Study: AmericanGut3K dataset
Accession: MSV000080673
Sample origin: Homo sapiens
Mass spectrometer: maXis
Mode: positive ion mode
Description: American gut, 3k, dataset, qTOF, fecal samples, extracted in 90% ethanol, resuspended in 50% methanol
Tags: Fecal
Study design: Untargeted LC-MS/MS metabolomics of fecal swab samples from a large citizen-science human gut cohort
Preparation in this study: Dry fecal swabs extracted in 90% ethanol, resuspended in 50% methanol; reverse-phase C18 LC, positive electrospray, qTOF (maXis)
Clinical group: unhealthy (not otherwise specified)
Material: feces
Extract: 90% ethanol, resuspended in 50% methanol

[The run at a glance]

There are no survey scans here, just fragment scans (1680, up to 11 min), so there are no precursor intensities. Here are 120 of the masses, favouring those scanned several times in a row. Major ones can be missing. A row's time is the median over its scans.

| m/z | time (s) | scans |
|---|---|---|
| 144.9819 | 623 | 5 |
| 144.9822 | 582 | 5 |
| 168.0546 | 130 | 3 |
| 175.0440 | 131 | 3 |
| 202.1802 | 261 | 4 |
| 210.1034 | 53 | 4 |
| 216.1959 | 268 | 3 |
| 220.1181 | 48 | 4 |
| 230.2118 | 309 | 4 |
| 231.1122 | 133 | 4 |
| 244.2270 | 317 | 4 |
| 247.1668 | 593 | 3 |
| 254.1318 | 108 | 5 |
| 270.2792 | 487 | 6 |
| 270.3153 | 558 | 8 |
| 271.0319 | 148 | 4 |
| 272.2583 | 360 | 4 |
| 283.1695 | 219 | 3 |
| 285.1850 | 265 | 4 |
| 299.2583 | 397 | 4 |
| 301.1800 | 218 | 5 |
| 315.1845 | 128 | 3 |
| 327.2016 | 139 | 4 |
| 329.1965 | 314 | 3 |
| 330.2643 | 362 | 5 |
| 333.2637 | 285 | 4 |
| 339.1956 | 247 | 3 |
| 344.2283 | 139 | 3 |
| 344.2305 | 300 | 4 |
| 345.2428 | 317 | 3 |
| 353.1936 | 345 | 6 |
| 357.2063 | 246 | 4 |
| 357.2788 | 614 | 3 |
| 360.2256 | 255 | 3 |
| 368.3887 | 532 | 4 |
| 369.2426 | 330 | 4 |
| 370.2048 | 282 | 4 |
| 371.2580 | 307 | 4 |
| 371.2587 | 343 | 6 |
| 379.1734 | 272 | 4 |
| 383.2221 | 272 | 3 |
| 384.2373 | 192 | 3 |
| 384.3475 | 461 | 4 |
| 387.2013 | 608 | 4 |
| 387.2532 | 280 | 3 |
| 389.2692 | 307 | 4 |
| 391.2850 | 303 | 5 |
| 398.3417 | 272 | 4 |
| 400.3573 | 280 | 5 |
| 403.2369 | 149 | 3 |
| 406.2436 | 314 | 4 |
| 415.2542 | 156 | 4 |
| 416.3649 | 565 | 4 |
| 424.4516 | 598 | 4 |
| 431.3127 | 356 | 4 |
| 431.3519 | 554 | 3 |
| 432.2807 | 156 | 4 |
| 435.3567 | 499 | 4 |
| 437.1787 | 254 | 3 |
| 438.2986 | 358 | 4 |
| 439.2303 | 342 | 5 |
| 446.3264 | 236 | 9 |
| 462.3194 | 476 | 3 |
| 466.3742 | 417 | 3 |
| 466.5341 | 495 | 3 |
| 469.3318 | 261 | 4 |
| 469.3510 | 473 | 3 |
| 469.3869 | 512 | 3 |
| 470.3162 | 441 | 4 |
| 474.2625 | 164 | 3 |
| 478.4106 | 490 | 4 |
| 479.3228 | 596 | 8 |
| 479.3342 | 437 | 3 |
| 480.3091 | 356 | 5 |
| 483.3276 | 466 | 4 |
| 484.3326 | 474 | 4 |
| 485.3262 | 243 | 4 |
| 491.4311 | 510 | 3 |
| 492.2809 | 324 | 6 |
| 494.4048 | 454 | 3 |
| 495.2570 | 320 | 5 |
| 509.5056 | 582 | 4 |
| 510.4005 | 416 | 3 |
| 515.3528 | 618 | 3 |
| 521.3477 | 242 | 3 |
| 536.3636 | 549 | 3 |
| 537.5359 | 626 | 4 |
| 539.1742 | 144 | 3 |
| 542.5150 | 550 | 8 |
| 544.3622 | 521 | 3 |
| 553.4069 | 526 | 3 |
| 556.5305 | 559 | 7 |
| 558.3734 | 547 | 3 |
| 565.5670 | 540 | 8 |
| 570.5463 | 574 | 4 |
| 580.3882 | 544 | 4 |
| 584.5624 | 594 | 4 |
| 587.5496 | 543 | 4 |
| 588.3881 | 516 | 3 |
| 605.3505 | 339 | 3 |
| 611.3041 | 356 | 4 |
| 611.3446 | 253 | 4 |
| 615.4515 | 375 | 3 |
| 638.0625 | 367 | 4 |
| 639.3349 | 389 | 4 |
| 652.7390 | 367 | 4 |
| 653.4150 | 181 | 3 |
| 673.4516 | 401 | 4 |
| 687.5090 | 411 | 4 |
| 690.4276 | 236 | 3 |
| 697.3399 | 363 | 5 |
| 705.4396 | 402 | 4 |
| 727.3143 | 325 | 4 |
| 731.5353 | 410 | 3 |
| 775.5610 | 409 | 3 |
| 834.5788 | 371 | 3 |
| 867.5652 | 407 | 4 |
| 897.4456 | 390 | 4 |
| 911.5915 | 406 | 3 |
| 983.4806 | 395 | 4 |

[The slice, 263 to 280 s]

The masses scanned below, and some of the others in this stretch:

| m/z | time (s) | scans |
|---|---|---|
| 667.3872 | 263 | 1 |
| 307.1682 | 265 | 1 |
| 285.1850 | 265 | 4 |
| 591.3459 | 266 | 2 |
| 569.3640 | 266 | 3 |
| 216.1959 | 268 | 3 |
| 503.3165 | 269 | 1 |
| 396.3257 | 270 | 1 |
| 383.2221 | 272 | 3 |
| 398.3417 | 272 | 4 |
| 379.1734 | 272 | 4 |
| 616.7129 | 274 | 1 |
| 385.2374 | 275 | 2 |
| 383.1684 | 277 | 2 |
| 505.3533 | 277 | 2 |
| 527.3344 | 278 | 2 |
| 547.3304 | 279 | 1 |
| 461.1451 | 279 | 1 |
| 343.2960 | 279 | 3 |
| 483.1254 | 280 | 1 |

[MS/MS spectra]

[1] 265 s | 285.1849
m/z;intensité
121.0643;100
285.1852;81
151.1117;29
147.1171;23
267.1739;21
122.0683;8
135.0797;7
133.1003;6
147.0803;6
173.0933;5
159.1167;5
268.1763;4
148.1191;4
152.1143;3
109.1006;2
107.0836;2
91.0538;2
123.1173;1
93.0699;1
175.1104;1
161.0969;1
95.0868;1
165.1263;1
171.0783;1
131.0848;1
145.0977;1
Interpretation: [M+H]+ of C19H24O2, probably Androsta-1,4-Dien-3,17-Dione, CC12C=CC(=O)C=C1CCC1C2CCC2(C)C(=O)CCC12. Class: Steroids and steroid derivatives.
Chance of each structure for C19H24O2 [M+H]+: Androsta-1,4-Dien-3,17-Dione, CC12C=CC(=O)C=C1CCC1C2CCC2(C)C(=O)CCC12 (0.76) | CC12CCC3C(CCC4=CC(=O)C=CC43C)C1CC(=O)C2 (0.10) | none of these (0.14)
Peak formulas, by exact mass: 121.0643 C8H9O+ | 133.1003 C10H13+ | 135.0797 C9H11O+ | 147.0803 C10H11O+ | 147.1171 C11H15+ | 151.1117 C10H15O+ | 159.1167 C12H15+ | 267.1739 C19H23O+ (H2O lost) | 285.1852 C19H25O2+ precursor

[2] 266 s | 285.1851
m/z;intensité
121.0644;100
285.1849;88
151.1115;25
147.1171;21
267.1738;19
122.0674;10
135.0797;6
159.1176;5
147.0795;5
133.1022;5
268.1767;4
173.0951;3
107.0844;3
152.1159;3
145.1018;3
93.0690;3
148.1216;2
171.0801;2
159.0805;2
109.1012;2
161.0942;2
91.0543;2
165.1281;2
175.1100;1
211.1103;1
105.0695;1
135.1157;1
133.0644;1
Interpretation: [M+H]+ of C19H24O2, probably Androsta-1,4-Dien-3,17-Dione, CC12C=CC(=O)C=C1CCC1C2CCC2(C)C(=O)CCC12. Class: Steroids and steroid derivatives.
Chance of each structure for C19H24O2 [M+H]+: Androsta-1,4-Dien-3,17-Dione, CC12C=CC(=O)C=C1CCC1C2CCC2(C)C(=O)CCC12 (0.76) | CC12CCC3C(CCC4=CC(=O)C=CC43C)C1CC(=O)C2 (0.10) | none of these (0.14)
Peak formulas, by exact mass: 121.0644 C8H9O+ | 135.0797 C9H11O+ | 147.0795 C10H11O+ | 147.1171 C11H15+ | 151.1115 C10H15O+ | 267.1738 C19H23O+ (H2O lost) | 285.1849 C19H25O2+ precursor

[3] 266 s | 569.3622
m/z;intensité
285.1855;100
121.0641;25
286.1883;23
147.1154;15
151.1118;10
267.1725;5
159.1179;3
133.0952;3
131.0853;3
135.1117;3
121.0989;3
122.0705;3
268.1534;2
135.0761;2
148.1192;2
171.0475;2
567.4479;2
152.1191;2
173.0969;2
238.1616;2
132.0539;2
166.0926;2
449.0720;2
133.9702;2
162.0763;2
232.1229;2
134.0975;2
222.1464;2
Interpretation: Elutes with scan 1, and together they fit one molecule, C19H24O2, as [M+H]+ there and [2M+H]+ here. The ion is then C38H49O4+.
Peak formulas, by exact mass: 121.0641 C8H9O+ | 147.1154 C11H15+ | 151.1118 C10H15O+ | 267.1725 C19H23O+ | 285.1855 C19H25O2+

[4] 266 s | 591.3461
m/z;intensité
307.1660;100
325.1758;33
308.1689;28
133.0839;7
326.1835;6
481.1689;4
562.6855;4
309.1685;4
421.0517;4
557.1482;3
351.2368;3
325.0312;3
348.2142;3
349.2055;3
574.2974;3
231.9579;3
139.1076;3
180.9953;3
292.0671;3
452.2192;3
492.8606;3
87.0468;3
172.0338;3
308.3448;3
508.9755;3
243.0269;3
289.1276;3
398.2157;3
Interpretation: Appears at about the same time as scan 1, and together they fit one molecule, C19H24O2, as [M+H]+ there and [2M+Na]+ here. The ion is then C38H48NaO4+.
Peak formulas, by exact mass: 307.1660 C19H24NaO2+ | 325.1758 C19H26NaO3+

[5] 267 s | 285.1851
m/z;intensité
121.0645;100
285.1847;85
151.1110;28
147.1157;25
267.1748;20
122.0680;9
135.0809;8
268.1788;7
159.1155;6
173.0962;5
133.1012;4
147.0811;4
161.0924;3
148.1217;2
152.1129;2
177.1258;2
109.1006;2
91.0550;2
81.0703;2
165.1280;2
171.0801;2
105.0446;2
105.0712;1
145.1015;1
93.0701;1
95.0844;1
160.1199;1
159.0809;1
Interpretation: [M+H]+ of C19H24O2, probably Androsta-1,4-Dien-3,17-Dione, CC12C=CC(=O)C=C1CCC1C2CCC2(C)C(=O)CCC12. Class: Steroids and steroid derivatives.
Chance of each structure for C19H24O2 [M+H]+: Androsta-1,4-Dien-3,17-Dione, CC12C=CC(=O)C=C1CCC1C2CCC2(C)C(=O)CCC12 (0.76) | CC12CCC3C(CCC4=CC(=O)C=CC43C)C1CC(=O)C2 (0.10) | none of these (0.14)
Peak formulas, by exact mass: 121.0645 C8H9O+ | 133.1012 C10H13+ | 135.0809 C9H11O+ | 147.1157 C11H15+ | 151.1110 C10H15O+ | 159.1155 C12H15+ | 173.0962 C12H13O+ | 267.1748 C19H23O+ (H2O lost) | 285.1847 C19H25O2+ precursor

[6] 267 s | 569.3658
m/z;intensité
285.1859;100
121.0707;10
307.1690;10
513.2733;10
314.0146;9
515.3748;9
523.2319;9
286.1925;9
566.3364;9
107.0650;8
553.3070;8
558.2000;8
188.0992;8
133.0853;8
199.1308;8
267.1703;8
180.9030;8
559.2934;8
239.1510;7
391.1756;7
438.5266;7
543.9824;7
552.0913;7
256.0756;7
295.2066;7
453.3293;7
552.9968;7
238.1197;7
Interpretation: Comes out with scan 1, and the two masses fit one molecule, C19H24O2, as [M+H]+ there and [2M+H]+ here. So this ion is probably C38H49O4+.
Peak formulas, by exact mass: 285.1859 C19H25O2+ | 295.2066 C21H27O+ | 307.1690 C21H23O2+

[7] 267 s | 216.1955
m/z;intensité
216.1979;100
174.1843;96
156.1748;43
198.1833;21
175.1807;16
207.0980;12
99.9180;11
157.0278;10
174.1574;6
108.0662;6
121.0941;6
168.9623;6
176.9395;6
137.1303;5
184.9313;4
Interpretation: Losses from the precursor: C2H2O to 174.1843, C2H4O2 to 156.1748. Candidate ion formulas, none certain: C12H26NO2+ 0.73. If right, neutral C12H25NO2, [M+H]+. Assuming C12H26NO2+: fragment formulas: 174.1843 C10H24NO+, 156.1748 C10H22N+. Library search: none.

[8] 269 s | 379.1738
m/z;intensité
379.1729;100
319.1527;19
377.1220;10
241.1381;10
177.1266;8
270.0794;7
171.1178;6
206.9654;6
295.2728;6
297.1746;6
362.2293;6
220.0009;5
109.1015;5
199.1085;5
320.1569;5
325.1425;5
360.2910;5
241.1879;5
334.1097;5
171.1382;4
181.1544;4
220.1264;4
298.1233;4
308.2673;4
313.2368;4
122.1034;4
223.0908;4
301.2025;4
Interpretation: Ion formula probably C20H27O7+. A better scan would help confirm this.

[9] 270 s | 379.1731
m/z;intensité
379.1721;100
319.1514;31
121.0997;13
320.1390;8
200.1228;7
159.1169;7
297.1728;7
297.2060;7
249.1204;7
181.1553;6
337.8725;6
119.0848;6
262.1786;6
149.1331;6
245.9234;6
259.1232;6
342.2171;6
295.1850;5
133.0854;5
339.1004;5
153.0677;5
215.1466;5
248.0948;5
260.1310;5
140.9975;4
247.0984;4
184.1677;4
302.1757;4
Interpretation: Ion formula probably C18H28NaO7+. A better scan would help confirm this.

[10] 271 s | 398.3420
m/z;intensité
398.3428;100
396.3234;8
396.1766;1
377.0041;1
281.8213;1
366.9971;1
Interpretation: The ion is C27H44NO+.

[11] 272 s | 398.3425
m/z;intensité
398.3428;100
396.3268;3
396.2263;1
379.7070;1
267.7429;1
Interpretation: The ion is C27H44NO+.

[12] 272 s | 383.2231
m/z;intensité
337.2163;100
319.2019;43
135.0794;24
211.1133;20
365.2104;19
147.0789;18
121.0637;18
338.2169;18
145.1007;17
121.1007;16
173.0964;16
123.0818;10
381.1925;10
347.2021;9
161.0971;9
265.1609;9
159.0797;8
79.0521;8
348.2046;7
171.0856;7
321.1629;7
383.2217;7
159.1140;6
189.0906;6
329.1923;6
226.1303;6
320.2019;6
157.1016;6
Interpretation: The ion is C24H31O4+. A better scan would help confirm this.
Peak formulas, by exact mass: 121.0637 C8H9O+ | 121.1007 C9H13+ | 135.0794 C9H11O+ | 145.1007 C11H13+ | 157.1016 C12H13+ | 159.0797 C11H11O+ | 173.0964 C12H13O+ | 189.0906 C12H13O2+ | 337.2163 C23H29O2+ (CH2O2 lost) | 365.2104 C24H29O3+ (H2O lost) | 383.2217 C24H31O4+ precursor

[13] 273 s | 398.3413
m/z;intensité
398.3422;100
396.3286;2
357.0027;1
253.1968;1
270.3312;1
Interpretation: The ion is C27H44NO+. A better scan would help confirm this.

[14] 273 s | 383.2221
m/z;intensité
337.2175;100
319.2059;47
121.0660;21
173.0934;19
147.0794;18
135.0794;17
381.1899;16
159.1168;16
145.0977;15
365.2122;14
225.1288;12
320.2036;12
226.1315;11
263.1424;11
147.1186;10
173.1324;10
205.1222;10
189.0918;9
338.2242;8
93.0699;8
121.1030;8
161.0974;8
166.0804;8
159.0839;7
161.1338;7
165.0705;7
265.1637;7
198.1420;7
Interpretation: The ion is C24H31O4+. Class: Steroids and steroid derivatives.
Chance of each structure: CC(C=CC(=O)O)C1CCC2C3C(O)CC4=CC(=O)C=CC4(C)C3CC(O)C12C as [M+H-H2O]+ (0.10) | CC(C=CC(=O)O)C1CCC2C3CCC4=CC(=O)C=CC4(C)C3CC(=O)C12C as [M+H]+ (in silico) (0.09) | none of these (0.81)
Peak formulas, by exact mass: 93.0699 C7H9+ | 135.0794 C9H11O+ | 147.0794 C10H11O+ | 159.1168 C12H15+ | 165.0705 C13H9+ | 173.1324 C13H17+ | 205.1222 C13H17O2+ | 263.1424 C19H19O+ | 319.2059 C23H27O+ (CH2O2 + H2O lost) | 337.2175 C23H29O2+ (CH2O2 lost) | 365.2122 C24H29O3+ (H2O lost)

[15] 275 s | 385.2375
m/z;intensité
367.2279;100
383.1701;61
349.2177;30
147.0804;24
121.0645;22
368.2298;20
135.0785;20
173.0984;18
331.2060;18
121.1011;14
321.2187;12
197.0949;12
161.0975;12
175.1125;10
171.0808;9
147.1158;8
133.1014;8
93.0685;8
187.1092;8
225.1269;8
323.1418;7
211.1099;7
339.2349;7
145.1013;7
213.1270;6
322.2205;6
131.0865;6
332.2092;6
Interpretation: Ion C24H33O4+, likely [M+H]+ of C24H32O4; structure open.
Chance of each structure for C24H32O4 [M+H]+: CC(CCC(=O)O)C1CCC2C3CCC4=CC(=O)C=CC4(C)C3CC(=O)C12C (0.29) | CC12C=CC(=O)C=C1CCC1C2CCC2(C)C1C1CCC1C2(O)CCC(=O)O (0.07) | none of these (0.64)
Peak formulas, by exact mass: 121.0645 C8H9O+ | 121.1011 C9H13+ | 133.1014 C10H13+ | 145.1013 C11H13+ | 147.0804 C10H11O+ | 147.1158 C11H15+ | 171.0808 C12H11O+ | 197.0949 C14H13O+ | 211.1099 C15H15O+ | 213.1270 C15H17O+ | 225.1269 C16H17O+ | 321.2187 C23H29O+ (CH2O2 + H2O lost) | 331.2060 C24H27O+ (3 H2O lost) | 367.2279 C24H31O3+ (H2O lost)

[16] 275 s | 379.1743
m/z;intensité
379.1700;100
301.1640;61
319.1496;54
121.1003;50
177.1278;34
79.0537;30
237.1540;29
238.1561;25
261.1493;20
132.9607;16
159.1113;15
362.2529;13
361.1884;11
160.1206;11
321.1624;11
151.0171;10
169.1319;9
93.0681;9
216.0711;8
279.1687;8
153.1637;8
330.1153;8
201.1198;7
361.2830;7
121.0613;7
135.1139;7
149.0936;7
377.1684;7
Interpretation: Losses from the precursor: C2H8NO4P to 238.1561. By mass alone: 153.1637 C11H21+, 121.1003 C9H13+, 79.0537 C6H7+. No confident formula. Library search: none.

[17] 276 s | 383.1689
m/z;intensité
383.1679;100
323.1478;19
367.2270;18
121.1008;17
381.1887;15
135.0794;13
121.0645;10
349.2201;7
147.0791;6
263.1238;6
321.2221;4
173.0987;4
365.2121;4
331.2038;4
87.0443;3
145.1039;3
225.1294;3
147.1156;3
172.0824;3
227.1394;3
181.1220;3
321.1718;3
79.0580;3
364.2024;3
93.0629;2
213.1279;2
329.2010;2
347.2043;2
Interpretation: Ion formula probably C17H28NaO8+. A better scan would help confirm this.

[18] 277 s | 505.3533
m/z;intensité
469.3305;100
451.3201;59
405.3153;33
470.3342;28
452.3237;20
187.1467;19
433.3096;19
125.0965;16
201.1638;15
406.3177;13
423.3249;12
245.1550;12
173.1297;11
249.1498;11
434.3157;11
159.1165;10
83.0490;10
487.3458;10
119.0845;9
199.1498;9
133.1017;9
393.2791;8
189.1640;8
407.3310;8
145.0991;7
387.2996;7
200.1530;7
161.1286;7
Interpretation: Ion C30H49O6+, likely [M+H]+ of C30H48O6; structure open.
Peak formulas, by exact mass: 83.0490 C5H7O+ | 119.0845 C9H11+ | 125.0965 C8H13O+ | 133.1017 C10H13+ | 159.1165 C12H15+ | 187.1467 C14H19+ | 189.1640 C14H21+ | 201.1638 C15H21+ | 393.2791 C27H37O2+ | 405.3153 C29H41O+ | 407.3310 C29H43O+ | 423.3249 C29H43O2+ | 433.3096 C30H41O2+ | 434.3157 C30H42O2+• | 451.3201 C30H43O3+ (3 H2O lost) | 469.3305 C30H45O4+ (2 H2O lost)

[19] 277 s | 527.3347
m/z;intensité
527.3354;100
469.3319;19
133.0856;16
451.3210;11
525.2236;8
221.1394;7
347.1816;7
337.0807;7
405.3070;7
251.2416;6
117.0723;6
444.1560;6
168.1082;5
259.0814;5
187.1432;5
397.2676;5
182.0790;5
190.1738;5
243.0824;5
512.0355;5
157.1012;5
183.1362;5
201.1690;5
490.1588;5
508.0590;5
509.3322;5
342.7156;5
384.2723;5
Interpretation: Appears at about the same time as scan 18, and the two masses fit one molecule, C30H48O6, as [M+H]+ there and [M+Na]+ here. The ion is then C30H48NaO6+.

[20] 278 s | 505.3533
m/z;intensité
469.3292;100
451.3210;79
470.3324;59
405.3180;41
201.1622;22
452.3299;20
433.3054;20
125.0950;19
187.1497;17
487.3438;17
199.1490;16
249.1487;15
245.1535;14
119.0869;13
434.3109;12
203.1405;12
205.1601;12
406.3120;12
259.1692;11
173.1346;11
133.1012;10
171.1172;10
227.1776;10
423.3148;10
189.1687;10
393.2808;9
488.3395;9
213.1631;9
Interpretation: Ion C30H49O6+, likely [M+H]+ of C30H48O6; structure open.
Peak formulas, by exact mass: 125.0950 C8H13O+ | 133.1012 C10H13+ | 171.1172 C13H15+ | 201.1622 C15H21+ | 213.1631 C16H21+ | 227.1776 C17H23+ | 245.1535 C16H21O2+ | 249.1487 C15H21O3+ | 259.1692 C17H23O2+ | 405.3180 C22H45O6+ | 451.3210 C30H43O3+ (3 H2O lost) | 452.3299 C30H44O3+• | 469.3292 C30H45O4+ (2 H2O lost) | 487.3438 C30H47O5+ (H2O lost)

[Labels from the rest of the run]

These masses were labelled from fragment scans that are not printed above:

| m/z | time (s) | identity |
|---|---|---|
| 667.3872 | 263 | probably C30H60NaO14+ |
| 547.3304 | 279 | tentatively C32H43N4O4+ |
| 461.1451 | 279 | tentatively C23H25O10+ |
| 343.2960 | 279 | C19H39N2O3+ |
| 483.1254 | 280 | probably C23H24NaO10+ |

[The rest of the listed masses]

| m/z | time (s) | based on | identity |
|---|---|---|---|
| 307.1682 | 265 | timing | probably [M+Na]+ of the molecule that gives 285.1850 (likely Androsta-1,4-Dien-3,17-Dione) |
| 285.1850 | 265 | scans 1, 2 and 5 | likely Androsta-1,4-Dien-3,17-Dione, C19H24O2 [M+H]+ |
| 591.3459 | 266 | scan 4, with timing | probably [2M+Na]+ of the molecule that gives 285.1850 (likely Androsta-1,4-Dien-3,17-Dione) |
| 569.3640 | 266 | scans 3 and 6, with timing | probably [2M+H]+ of the molecule that gives 285.1850 (likely Androsta-1,4-Dien-3,17-Dione) |
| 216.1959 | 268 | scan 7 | unassigned |
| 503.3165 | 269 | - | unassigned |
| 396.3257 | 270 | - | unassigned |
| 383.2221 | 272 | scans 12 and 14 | probably C24H31O4+ |
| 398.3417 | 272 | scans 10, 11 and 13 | probably C27H44NO+ |
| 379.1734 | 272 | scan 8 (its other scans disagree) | tentatively C20H27O7+ |
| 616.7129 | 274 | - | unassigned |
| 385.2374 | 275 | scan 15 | probably C24H32O4 [M+H]+ |
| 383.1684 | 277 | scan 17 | tentatively C17H28NaO8+ |
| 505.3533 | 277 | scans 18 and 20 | probably C30H48O6 [M+H]+ |
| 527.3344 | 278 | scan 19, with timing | probably [M+Na]+ of the molecule that gives 505.3533 (C30H48O6) |

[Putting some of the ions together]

- At 265 s, 4 masses probably come from one molecule, likely Androsta-1,4-Dien-3,17-Dione (C19H24O2): 285.1850 [M+H]+, 307.1682 [M+Na]+, 569.3640 [2M+H]+ and 591.3459 [2M+Na]+.
- At 277 s, 2 masses probably come from one molecule, C30H48O6: 505.3533 [M+H]+ and 527.3344 [M+Na]+.